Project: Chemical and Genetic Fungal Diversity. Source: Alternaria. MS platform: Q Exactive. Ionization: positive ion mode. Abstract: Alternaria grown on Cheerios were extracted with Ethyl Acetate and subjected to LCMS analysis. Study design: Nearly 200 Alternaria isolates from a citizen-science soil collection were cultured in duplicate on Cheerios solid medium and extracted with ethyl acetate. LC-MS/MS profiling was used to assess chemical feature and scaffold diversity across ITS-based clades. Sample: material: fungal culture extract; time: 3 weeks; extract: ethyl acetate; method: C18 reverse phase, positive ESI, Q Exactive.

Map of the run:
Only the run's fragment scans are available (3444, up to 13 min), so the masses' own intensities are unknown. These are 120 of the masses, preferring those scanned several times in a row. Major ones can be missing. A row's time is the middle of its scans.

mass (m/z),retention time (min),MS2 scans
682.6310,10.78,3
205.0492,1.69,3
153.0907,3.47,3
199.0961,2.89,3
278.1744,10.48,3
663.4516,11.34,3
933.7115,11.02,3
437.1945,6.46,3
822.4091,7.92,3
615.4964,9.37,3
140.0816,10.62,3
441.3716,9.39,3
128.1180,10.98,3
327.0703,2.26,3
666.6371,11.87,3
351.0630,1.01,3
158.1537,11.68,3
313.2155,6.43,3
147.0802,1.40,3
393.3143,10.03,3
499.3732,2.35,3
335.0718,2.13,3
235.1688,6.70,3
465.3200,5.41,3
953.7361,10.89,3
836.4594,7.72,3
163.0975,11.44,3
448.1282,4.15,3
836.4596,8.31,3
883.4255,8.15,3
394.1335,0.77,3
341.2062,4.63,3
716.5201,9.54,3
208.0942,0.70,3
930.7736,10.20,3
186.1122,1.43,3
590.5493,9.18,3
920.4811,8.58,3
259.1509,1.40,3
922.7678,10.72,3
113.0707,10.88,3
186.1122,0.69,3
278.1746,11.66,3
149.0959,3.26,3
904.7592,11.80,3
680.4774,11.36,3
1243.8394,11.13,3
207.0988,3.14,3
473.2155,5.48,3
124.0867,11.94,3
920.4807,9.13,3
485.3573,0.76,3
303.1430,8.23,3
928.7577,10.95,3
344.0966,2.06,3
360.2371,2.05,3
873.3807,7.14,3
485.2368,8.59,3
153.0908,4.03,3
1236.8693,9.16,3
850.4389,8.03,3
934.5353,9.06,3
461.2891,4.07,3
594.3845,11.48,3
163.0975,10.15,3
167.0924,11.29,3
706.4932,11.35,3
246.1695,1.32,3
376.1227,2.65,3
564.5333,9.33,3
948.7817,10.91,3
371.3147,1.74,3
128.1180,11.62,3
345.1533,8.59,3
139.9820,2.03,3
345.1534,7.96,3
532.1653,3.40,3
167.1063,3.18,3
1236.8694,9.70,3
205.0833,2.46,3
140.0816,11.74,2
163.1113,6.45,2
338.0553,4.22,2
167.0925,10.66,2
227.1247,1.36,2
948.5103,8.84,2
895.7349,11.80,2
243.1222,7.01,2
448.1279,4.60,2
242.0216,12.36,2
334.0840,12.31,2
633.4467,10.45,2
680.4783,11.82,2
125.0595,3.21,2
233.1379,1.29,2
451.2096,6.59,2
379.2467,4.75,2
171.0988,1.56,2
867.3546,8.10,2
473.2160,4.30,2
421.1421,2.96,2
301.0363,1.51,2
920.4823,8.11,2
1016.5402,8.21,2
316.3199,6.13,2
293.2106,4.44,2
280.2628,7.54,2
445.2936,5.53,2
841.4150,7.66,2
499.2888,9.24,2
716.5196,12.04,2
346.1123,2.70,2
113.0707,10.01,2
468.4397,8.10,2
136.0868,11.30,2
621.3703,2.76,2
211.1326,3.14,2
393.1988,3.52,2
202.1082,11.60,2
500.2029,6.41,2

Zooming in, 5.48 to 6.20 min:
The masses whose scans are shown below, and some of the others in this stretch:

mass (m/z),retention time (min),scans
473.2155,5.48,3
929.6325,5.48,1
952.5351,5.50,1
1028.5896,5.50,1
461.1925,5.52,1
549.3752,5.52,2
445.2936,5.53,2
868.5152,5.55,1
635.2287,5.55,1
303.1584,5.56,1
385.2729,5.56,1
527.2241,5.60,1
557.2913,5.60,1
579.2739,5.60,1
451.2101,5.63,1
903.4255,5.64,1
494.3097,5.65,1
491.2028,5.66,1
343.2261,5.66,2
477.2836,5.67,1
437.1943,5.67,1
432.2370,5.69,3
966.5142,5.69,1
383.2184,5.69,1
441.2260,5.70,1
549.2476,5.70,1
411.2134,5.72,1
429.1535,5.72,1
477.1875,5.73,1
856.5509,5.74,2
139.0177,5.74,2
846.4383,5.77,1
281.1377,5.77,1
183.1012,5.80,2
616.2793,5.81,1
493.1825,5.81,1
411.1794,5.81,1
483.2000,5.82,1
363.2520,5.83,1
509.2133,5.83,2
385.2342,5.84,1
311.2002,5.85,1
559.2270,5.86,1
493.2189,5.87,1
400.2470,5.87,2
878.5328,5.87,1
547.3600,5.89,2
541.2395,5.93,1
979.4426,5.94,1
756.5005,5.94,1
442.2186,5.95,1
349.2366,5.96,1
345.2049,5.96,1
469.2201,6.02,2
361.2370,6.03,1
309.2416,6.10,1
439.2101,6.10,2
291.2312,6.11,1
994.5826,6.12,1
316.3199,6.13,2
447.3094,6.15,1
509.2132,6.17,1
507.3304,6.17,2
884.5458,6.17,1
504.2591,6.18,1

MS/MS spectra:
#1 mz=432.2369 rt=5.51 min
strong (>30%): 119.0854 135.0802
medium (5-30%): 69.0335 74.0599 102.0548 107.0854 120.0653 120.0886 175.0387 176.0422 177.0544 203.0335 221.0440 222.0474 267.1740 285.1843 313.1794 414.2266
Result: The ion is C24H34NO6+.
Assigned peaks: 414.2266 C24H32NO5+ (loss of H2O); 313.1794 C20H25O3+ (loss of C4H9NO3); 285.1843 C19H25O2+ (loss of C5H9NO4); 267.1740 C19H23O+ (loss of C5H11NO5); 221.0440 C11H9O5+; 203.0335 C11H7O4+; 177.0544 C10H9O3+; 175.0387 C10H7O3+; 135.0802 C9H11O+; 120.0653 C4H10NO3+; 119.0854 C9H11+; 107.0854 C8H11+; 102.0548 C4H8NO2+; 74.0599 C3H8NO+; 69.0335 C4H5O+

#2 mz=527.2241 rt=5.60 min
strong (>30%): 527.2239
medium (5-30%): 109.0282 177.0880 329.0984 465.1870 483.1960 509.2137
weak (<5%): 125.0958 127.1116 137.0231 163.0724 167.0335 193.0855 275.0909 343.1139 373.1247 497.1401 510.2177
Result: Ion C27H36NaO9+, likely [M+Na]+ of C27H36O9; structure open.
Assigned peaks: 527.2239 C27H36NaO9+ precursor; 509.2137 C27H34NaO8+ (loss of H2O); 465.1870 C25H30NaO7+ (loss of C2H6O2); 373.1247 C18H22NaO7+ (loss of C9H14O2); 343.1139 C17H20NaO6+ (loss of C10H16O3); 329.0984 C16H18NaO6+ (loss of C11H18O3); 275.0909 C15H15O5+; 193.0855 C11H13O3+; 177.0880 C9H14NaO2+; 167.0335 C8H7O4+; 163.0724 C8H12NaO2+; 137.0231 C7H5O3+; 127.1116 C8H15O+; 125.0958 C8H13O+; 109.0282 C6H5O2+

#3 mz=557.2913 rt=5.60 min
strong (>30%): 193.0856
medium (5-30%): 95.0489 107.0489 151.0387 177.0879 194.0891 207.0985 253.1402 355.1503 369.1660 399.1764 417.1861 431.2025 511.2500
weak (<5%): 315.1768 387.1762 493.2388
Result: Mass differences fit C2H6O to 511.2500. Small ions: 107.0489 C7H7O+, 95.0489 C6H7O+.

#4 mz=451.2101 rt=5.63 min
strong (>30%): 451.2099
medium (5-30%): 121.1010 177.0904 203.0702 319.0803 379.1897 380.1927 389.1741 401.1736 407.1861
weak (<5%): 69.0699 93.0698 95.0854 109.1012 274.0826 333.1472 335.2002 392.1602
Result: Likely calcium adduct ion: CaC18H38N3O5Cl+.

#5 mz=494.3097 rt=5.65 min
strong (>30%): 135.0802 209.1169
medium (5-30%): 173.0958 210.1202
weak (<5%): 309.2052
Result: Likely CCCCOCCOCC(O)COc1ccc(C(C)(C)c2ccc(OCC(O)CO)cc2)cc1 (C27H40O7, [M+NH4]+). Class: Benzene and substituted derivatives.
Assigned peaks: 309.2052 C18H29O4+ (loss of C9H15NO3); 209.1169 C12H17O3+ (*C(C)(C)c1ccc(OCC(O)CO)cc1); 173.0958 C12H13O+; 135.0802 C9H11O+
Structure candidates for C27H40O7 [M+NH4]+, most likely first: CCCCOCCOCC(O)COc1ccc(C(C)(C)c2ccc(OCC(O)CO)cc2)cc1, p=0.78; none of these, p=0.22

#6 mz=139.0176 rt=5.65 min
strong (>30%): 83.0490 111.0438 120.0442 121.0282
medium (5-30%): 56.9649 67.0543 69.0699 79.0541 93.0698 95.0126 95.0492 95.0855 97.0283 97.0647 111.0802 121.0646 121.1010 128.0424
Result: Likely calcium adduct ion: CaC4H7N2O+. A better scan would help confirm this.

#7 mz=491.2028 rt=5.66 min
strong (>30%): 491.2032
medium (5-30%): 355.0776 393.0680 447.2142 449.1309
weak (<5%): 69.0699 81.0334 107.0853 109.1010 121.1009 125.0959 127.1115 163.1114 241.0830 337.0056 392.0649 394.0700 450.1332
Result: Ion C27H32NaO7+, likely [M+Na]+ of C27H32O7; structure open. Another ion of the same compound would help confirm this.
Assigned peaks: 491.2032 C27H32NaO7+ precursor; 447.2142 C26H32NaO5+ (loss of CO2); 355.0776 C17H16NaO7+ (loss of C10H16); 241.0830 C13H14NaO3+; 163.1114 C11H15O+; 127.1115 C8H15O+; 125.0959 C8H13O+; 121.1009 C9H13+; 109.1010 C8H13+; 107.0853 C8H11+; 81.0334 C5H5O+; 69.0699 C5H9+

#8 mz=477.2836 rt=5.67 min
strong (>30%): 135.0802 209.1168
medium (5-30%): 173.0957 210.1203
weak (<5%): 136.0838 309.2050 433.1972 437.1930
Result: Elutes with scan 5, and the two masses fit one molecule, C27H40O7, as [M+NH4]+ there and [M+H]+ here. Likely CCCCOCCOCC(O)COc1ccc(C(C)(C)c2ccc(OCC(O)CO)cc2)cc1 (C27H40O7, [M+H]+). Class: Benzene and substituted derivatives.
Assigned peaks: 209.1168 C12H17O3+ (*C(C)(C)c1ccc(OCC(O)CO)cc1); 173.0957 C12H13O+; 135.0802 C9H11O+
Structure candidates for C27H40O7 [M+H]+, most likely first: CCCCOCCOCC(O)COc1ccc(C(C)(C)c2ccc(OCC(O)CO)cc2)cc1, p=0.74; none of these, p=0.26

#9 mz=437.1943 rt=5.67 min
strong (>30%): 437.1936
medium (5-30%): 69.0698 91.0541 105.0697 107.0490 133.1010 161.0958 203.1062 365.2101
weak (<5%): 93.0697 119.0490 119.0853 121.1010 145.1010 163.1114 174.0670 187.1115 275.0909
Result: Best ion formula, uncertain: C26H29O6+. May be an in-source fragment.
Assigned peaks: 437.1936 C26H29O6+ precursor; 365.2101 C24H29O3+ (loss of C2O3); 275.0909 C15H15O5+ (loss of C11H14O); 203.1062 C13H15O2+; 187.1115 C13H15O+; 174.0670 C11H10O2+•; 163.1114 C11H15O+; 161.0958 C11H13O+; 145.1010 C11H13+; 133.1010 C10H13+; 121.1010 C9H13+; 119.0853 C9H11+; 119.0490 C8H7O+; 107.0490 C7H7O+; 105.0697 C8H9+; 93.0697 C7H9+; 91.0541 C7H7+; 69.0698 C5H9+

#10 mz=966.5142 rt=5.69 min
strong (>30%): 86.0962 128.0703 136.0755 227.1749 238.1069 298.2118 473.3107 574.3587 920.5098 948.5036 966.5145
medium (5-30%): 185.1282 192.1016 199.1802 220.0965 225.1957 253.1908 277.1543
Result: Mass differences fit H2O to 948.5036, CH2O2 to 920.5098. Small ions: 136.0755 C8H10NO+, 128.0703 C6H10NO2+, 86.0962 C5H12N+. Often a marker: 136.0755 (tyrosine immonium), 86.0962 (leucine or isoleucine immonium); isomers are possible.

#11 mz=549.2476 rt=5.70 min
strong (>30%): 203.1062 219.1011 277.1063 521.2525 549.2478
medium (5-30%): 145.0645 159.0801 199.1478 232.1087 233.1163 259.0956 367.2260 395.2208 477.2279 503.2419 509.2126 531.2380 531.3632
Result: Mass differences fit H2O to 531.2380, CO to 521.2525, CH2O2 to 503.2419. Candidate ion formulas, none certain: C32H37O8+, score 0.87. Under C32H37O8+: assigned ions: 531.2380 C32H35O7+, 521.2525 C31H37O7+, 503.2419 C31H35O6+, 477.2279 C29H33O6+, 395.2208 C25H31O4+, 367.2260 C24H31O3+, 277.1063 C15H17O5+, 259.0956 C15H15O4+, 233.1163 C14H17O3+, 219.1011 C13H15O3+, 203.1062 C13H15O2+, 199.1478 C15H19+, 159.0801 C11H11O+, 145.0645 C10H9O+.

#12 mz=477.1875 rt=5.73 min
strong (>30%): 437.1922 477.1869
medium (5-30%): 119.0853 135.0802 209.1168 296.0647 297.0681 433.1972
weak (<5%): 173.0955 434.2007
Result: Best ion formula, uncertain: C26H30NaO7+.
Assigned peaks: 477.1869 C26H30NaO7+ precursor; 433.1972 C25H30NaO5+ (loss of CO2); 209.1168 C12H17O3+; 173.0955 C12H13O+; 135.0802 C9H11O+; 119.0853 C9H11+

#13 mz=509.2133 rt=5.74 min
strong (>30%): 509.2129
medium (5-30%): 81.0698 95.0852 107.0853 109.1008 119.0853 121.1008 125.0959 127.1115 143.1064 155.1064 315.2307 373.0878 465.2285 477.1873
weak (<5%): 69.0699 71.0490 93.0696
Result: Best ion formula, uncertain: C27H34NaO8+.
Assigned peaks: 509.2129 C27H34NaO8+ precursor; 477.1873 C26H30NaO7+ (loss of CH4O); 373.0878 C17H18NaO8+ (loss of C10H16); 315.2307 C21H31O2+ (loss of C6H3NaO6); 155.1064 C9H15O2+; 143.1064 C8H15O2+; 127.1115 C8H15O+; 125.0959 C8H13O+; 121.1008 C9H13+; 119.0853 C9H11+; 109.1008 C8H13+; 107.0853 C8H11+; 95.0852 C7H11+; 93.0696 C7H9+; 81.0698 C6H9+; 71.0490 C4H7O+; 69.0699 C5H9+

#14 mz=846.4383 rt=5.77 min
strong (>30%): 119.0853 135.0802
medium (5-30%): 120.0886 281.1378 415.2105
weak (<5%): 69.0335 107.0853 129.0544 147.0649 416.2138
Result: Tentatively Dimethyldibenzylidene sorbitol, Cc1ccc(C2OC3COC(c4ccc(C)c(C)c4)OC3C(C(O)CO)O2)cc1C or a related isomer (C24H30O6, [2M+NH4]+). Another ion of the same compound would help confirm this.
Assigned peaks: 415.2105 C24H31O6+; 281.1378 C15H21O5+; 135.0802 C9H11O+; 119.0853 C9H11+

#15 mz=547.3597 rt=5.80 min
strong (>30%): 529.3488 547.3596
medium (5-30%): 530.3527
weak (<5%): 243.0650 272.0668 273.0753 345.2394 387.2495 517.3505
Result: Ion C30H52NaO7+, likely [M+Na]+ of C30H52O7; structure open.
Assigned peaks: 547.3596 C30H52NaO7+ precursor; 529.3488 C30H50NaO6+ (loss of H2O); 387.2495 C22H36NaO4+ (loss of C8H16O3); 345.2394 C20H34NaO3+

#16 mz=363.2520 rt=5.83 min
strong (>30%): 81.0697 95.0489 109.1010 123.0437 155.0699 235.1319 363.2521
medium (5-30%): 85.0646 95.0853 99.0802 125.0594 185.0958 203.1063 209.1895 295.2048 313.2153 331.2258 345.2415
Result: The ion is C22H35O4+. Class: Prenol lipids.
Assigned peaks: 363.2521 C22H35O4+ precursor; 345.2415 C22H33O3+ (loss of H2O); 331.2258 C21H31O3+ (loss of CH4O); 313.2153 C21H29O2+; 295.2048 C21H27O+; 235.1319 C14H19O3+ (loss of C8H16O); 209.1895 C14H25O+ (loss of C8H10O3); 203.1063 C13H15O2+ (loss of C9H20O2); 185.0958 C13H13O+; 155.0699 C8H11O3+; 125.0594 C7H9O2+; 123.0437 C7H7O2+; 109.1010 C8H13+; 99.0802 C6H11O+; 95.0853 C7H11+; 95.0489 C6H7O+; 85.0646 C5H9O+; 81.0697 C6H9+

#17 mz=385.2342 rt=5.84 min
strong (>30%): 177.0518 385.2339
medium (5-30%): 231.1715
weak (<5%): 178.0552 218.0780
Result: Ion C22H34NaO4+, likely [M+Na]+ of C22H34O4; structure open. Class: Prenol lipids.
Assigned peaks: 385.2339 C22H34NaO4+ precursor; 231.1715 C14H24NaO+ (loss of C8H10O3); 177.0518 C8H10NaO3+
Structure candidates for C22H34O4 [M+Na]+, most likely first: Bicycloalternarene 5, COC1CCC(=O)C(CC2C(C(C)=CCC=C(C)C)CCC2(C)O)=C1O, p=0.07; Tricycloalternarene 11b, COC1CCC2=C(CC3C(C(C)CCCC(C)CO)=CCC3(C)O2)C1=O, p=0.05; Tricycloalternarene 11a, COC1CCC(=O)C2=C1OC1(C)CC=C(C(C)CCCC(C)CO)C1C2, p=0.03; none of these, p=0.85

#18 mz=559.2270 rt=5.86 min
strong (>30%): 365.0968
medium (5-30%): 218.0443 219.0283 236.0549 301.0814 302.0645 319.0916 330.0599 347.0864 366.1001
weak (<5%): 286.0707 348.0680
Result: The ion is C28H35N2O10+.
Assigned peaks: 365.0968 C16H17N2O8+ (loss of C12H18O2); 347.0864 C16H15N2O7+; 330.0599 C16H12NO7+; 319.0916 C15H15N2O6+; 302.0645 C15H12NO6+; 301.0814 C15H13N2O5+; 236.0549 C11H10NO5+; 219.0283 C11H7O5+; 218.0443 C11H8NO4+

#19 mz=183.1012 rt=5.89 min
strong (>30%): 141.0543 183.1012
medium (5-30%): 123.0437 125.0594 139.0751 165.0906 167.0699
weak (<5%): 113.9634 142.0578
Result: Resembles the [M+H]+ spectrum of 2-Methyl-5-(prop-1-en-2-yl)cyclohex-3-enone (C=C(C)C1C=CC(C)C(=O)C1, m/z 151.1117); the precursor differs by +O2. (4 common, 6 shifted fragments) Likely C10H14O3, observed as [M+H]+. The link is tentative.
Assigned peaks: 183.1012 C10H15O3+ precursor; 165.0906 C10H13O2+ (loss of H2O); 141.0543 C7H9O3+ (loss of C3H6); 139.0751 C8H11O2+ (loss of C2H4O); 125.0594 C7H9O2+ (loss of C3H6O); 123.0437 C7H7O2+ (loss of C3H8O)

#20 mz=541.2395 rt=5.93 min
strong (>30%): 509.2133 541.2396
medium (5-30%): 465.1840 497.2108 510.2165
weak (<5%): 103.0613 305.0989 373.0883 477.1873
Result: Ion C28H38NaO9+, likely [M+Na]+ of C28H38O9; structure open.
Assigned peaks: 541.2396 C28H38NaO9+ precursor; 509.2133 C27H34NaO8+ (loss of CH4O); 373.0883 C17H18NaO8+ (loss of C11H20O)
Structure candidates for C28H38O9 [M+Na]+, most likely first: COC(=O)CC1=C(C)C2CC3(C)C(=O)OC4OC(C)C(=O)C(C(=O)OC)(C43)C2(C)CC=C1C(C)(C)OC, p=0.18; none of these, p=0.82

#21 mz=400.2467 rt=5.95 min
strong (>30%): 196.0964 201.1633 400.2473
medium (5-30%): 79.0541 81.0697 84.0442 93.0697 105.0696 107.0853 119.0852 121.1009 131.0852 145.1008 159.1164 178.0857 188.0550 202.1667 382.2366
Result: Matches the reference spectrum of Altersetin. Formula C24H33NO4, ion [M+H]+, structure CC=CC=CC1C=CC2CC(C)CCC2C1(C)C(O)=C1C(=O)C(C(C)O)N=C1O. Alternative with the same formula: CC=CC=CC1C=CC2CC(C)CCC2C1(C)C(=O)c1c(O)[nH]c(C(C)O)c1O.
Assigned peaks: 400.2473 C24H34NO4+ precursor; 382.2366 C24H32NO3+ (loss of H2O); 201.1633 C15H21+ (loss of C9H13NO4); 196.0964 C10H14NO3+; 178.0857 C10H12NO2+; 159.1164 C12H15+; 145.1008 C11H13+; 131.0852 C10H11+; 121.1009 C9H13+; 119.0852 C9H11+; 107.0853 C8H11+; 105.0696 C8H9+; 93.0697 C7H9+; 84.0442 C4H6NO+; 81.0697 C6H9+; 79.0541 C6H7+

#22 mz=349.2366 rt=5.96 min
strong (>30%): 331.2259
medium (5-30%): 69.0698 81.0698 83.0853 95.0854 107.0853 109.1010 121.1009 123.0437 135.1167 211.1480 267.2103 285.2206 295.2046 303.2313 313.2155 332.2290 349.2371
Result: Ion C21H33O4+, likely [M+H]+ of C21H32O4; structure open.
Assigned peaks: 349.2371 C21H33O4+ precursor; 331.2259 C21H31O3+ (loss of H2O); 313.2155 C21H29O2+ (loss of 2 H2O); 303.2313 C20H31O2+ (loss of CH2O2); 295.2046 C21H27O+ (loss of 3 H2O); 285.2206 C20H29O+ (loss of CH2O2 + H2O); 267.2103 C20H27+; 135.1167 C10H15+; 123.0437 C7H7O2+; 121.1009 C9H13+; 109.1010 C8H13+; 107.0853 C8H11+; 95.0854 C7H11+; 83.0853 C6H11+; 81.0698 C6H9+; 69.0698 C5H9+

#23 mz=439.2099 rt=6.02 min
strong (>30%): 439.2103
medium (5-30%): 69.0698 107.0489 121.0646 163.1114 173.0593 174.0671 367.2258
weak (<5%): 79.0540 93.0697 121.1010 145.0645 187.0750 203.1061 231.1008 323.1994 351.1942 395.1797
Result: Ion C26H31O6+, likely [M+H]+ of C26H30O6; structure open.
Assigned peaks: 439.2103 C26H31O6+ precursor; 367.2258 C24H31O3+ (loss of C2O3); 351.1942 C23H27O3+ (loss of C3H4O3); 323.1994 C22H27O2+ (loss of C4H4O4); 231.1008 C14H15O3+; 203.1061 C13H15O2+; 187.0750 C12H11O2+; 174.0671 C11H10O2+•; 173.0593 C11H9O2+; 163.1114 C11H15O+; 145.0645 C10H9O+; 121.1010 C9H13+; 121.0646 C8H9O+; 107.0489 C7H7O+; 93.0697 C7H9+; 79.0540 C6H7+; 69.0698 C5H9+
Structure candidates for C26H30O6 [M+H]+, most likely first: CCC(C)C=CC=CC=CC(=O)C=C(O)C1=C2CC3=C(COC(C)C3)C(=O)C2(C)OC1=O (in silico), p=0.10; none of these, p=0.90

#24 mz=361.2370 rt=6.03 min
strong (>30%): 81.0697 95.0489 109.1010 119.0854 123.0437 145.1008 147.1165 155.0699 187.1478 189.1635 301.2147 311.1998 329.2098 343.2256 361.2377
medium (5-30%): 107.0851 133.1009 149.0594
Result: The ion is C22H33O4+. Class: Prenol lipids.
Assigned peaks: 361.2377 C22H33O4+ precursor; 343.2256 C22H31O3+ (loss of H2O); 329.2098 C21H29O3+ (loss of CH4O); 311.1998 C21H27O2+; 301.2147 C20H29O2+ (loss of C2H4O2); 189.1635 C14H21+ (loss of C8H12O4); 187.1478 C14H19+ (loss of C8H14O4); 155.0699 C8H11O3+; 149.0594 C9H9O2+; 147.1165 C11H15+; 145.1008 C11H13+; 133.1009 C10H13+; 123.0437 C7H7O2+; 119.0854 C9H11+; 109.1010 C8H13+; 107.0851 C8H11+; 95.0489 C6H7O+; 81.0697 C6H9+

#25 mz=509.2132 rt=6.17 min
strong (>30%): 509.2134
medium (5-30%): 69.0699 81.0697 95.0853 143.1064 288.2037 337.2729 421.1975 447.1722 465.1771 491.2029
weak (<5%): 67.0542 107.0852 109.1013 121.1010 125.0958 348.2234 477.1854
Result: Ion C27H34NaO8+, likely [M+Na]+ of C27H34O8; structure open.
Assigned peaks: 509.2134 C27H34NaO8+ precursor; 491.2029 C27H32NaO7+ (loss of H2O); 421.1975 C24H30NaO5+ (loss of C3H4O3); 143.1064 C8H15O2+; 125.0958 C8H13O+; 121.1010 C9H13+; 109.1013 C8H13+; 107.0852 C8H11+; 95.0853 C7H11+; 81.0697 C6H9+; 69.0699 C5H9+; 67.0542 C5H7+

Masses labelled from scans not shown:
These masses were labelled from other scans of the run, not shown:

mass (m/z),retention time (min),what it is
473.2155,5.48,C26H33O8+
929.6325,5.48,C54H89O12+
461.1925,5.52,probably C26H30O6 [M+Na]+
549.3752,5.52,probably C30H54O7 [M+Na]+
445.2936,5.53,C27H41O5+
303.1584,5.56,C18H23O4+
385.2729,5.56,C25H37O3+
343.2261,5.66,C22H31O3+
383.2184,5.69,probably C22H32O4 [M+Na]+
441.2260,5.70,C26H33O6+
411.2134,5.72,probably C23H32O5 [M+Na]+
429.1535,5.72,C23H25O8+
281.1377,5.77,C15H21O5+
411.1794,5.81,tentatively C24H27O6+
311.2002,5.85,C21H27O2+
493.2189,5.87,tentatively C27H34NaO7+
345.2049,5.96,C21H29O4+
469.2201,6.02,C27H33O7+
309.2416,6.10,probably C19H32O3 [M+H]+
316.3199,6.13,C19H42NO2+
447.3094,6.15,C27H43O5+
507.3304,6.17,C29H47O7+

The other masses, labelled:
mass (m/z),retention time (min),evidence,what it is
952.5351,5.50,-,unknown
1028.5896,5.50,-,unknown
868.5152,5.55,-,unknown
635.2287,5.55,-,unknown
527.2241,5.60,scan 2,probably C27H36O9 [M+Na]+
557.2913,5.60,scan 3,unknown
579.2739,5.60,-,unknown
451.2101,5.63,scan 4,probably a calcium adduct ion
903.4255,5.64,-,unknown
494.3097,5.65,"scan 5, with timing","probably [M+NH4]+ of the molecule that gives 477.2836 (C27H40O7), usually a lab contaminant"
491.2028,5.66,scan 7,probably C27H32O7 [M+Na]+
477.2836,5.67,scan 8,"likely CCCCOCCOCC(O)COc1ccc(C(C)(C)c2ccc(OCC(O)CO)cc2)cc1, C27H40O7 [M+H]+, usually a lab contaminant"
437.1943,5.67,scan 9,tentatively C26H29O6+
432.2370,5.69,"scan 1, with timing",probably [M+NH4]+ of the molecule that gives 846.4383 (tentatively Dimethyldibenzylidene sorbitol or an isomer)
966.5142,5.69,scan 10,unknown
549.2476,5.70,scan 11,unknown
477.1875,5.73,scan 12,tentatively C26H30NaO7+
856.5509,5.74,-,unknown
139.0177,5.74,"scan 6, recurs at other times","probably a calcium adduct ion (perhaps background, or a peak's tail)"
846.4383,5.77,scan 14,"tentatively Dimethyldibenzylidene sorbitol or an isomer, C24H30O6 [2M+NH4]+"
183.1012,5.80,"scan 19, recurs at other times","probably C10H14O3 [M+H]+ (perhaps background, or a peak's tail)"
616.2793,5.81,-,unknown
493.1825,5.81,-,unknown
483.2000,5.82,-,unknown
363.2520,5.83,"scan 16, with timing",probably [M+H]+ of the molecule that gives 385.2342 (C22H34O4)
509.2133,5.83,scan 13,tentatively C27H34NaO8+
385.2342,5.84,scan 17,probably C22H34O4 [M+Na]+
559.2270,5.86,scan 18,C28H35N2O10+
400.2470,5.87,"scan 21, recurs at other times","putatively Altersetin or an isomer, C24H33NO4 [M+H]+ (perhaps background, or a peak's tail)"
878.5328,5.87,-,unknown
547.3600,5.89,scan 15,probably C30H52O7 [M+Na]+
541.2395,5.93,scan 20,probably C28H38O9 [M+Na]+
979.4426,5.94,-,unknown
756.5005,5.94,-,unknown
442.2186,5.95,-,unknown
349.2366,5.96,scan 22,probably C21H32O4 [M+H]+
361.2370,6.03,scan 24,C22H33O4+
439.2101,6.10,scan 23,probably C26H30O6 [M+H]+
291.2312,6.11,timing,probably [M+H-H2O]+ of the molecule that gives 309.2416 (C19H32O3)
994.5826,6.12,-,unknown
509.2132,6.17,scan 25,probably C27H34O8 [M+Na]+
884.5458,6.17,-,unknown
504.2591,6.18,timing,probably [M+NH4]+ of the molecule that gives 509.2132 (C27H34O8)

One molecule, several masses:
- At 5.67 min, 2 masses probably come from one molecule, likely CCCCOCCOCC(O)COc1ccc(C(C)(C)c2ccc(OCC(O)CO)cc2)cc1 (C27H40O7), usually a lab contaminant: 477.2836 [M+H]+ and 494.3097 [M+NH4]+.
- At 5.77 min, 2 masses probably come from one molecule, tentatively Dimethyldibenzylidene sorbitol or an isomer (C24H30O6): 846.4383 [2M+NH4]+ and 432.2370 [M+NH4]+.
- At 5.84 min, 2 masses probably come from one molecule, C22H34O4: 385.2342 [M+Na]+ and 363.2520 [M+H]+.
- At 6.10 min, 2 masses probably come from one molecule, C19H32O3: 309.2416 [M+H]+ and 291.2312 [M+H-H2O]+.
- At 6.17 min, 2 masses probably come from one molecule, C27H34O8: 509.2132 [M+Na]+ and 504.2591 [M+NH4]+.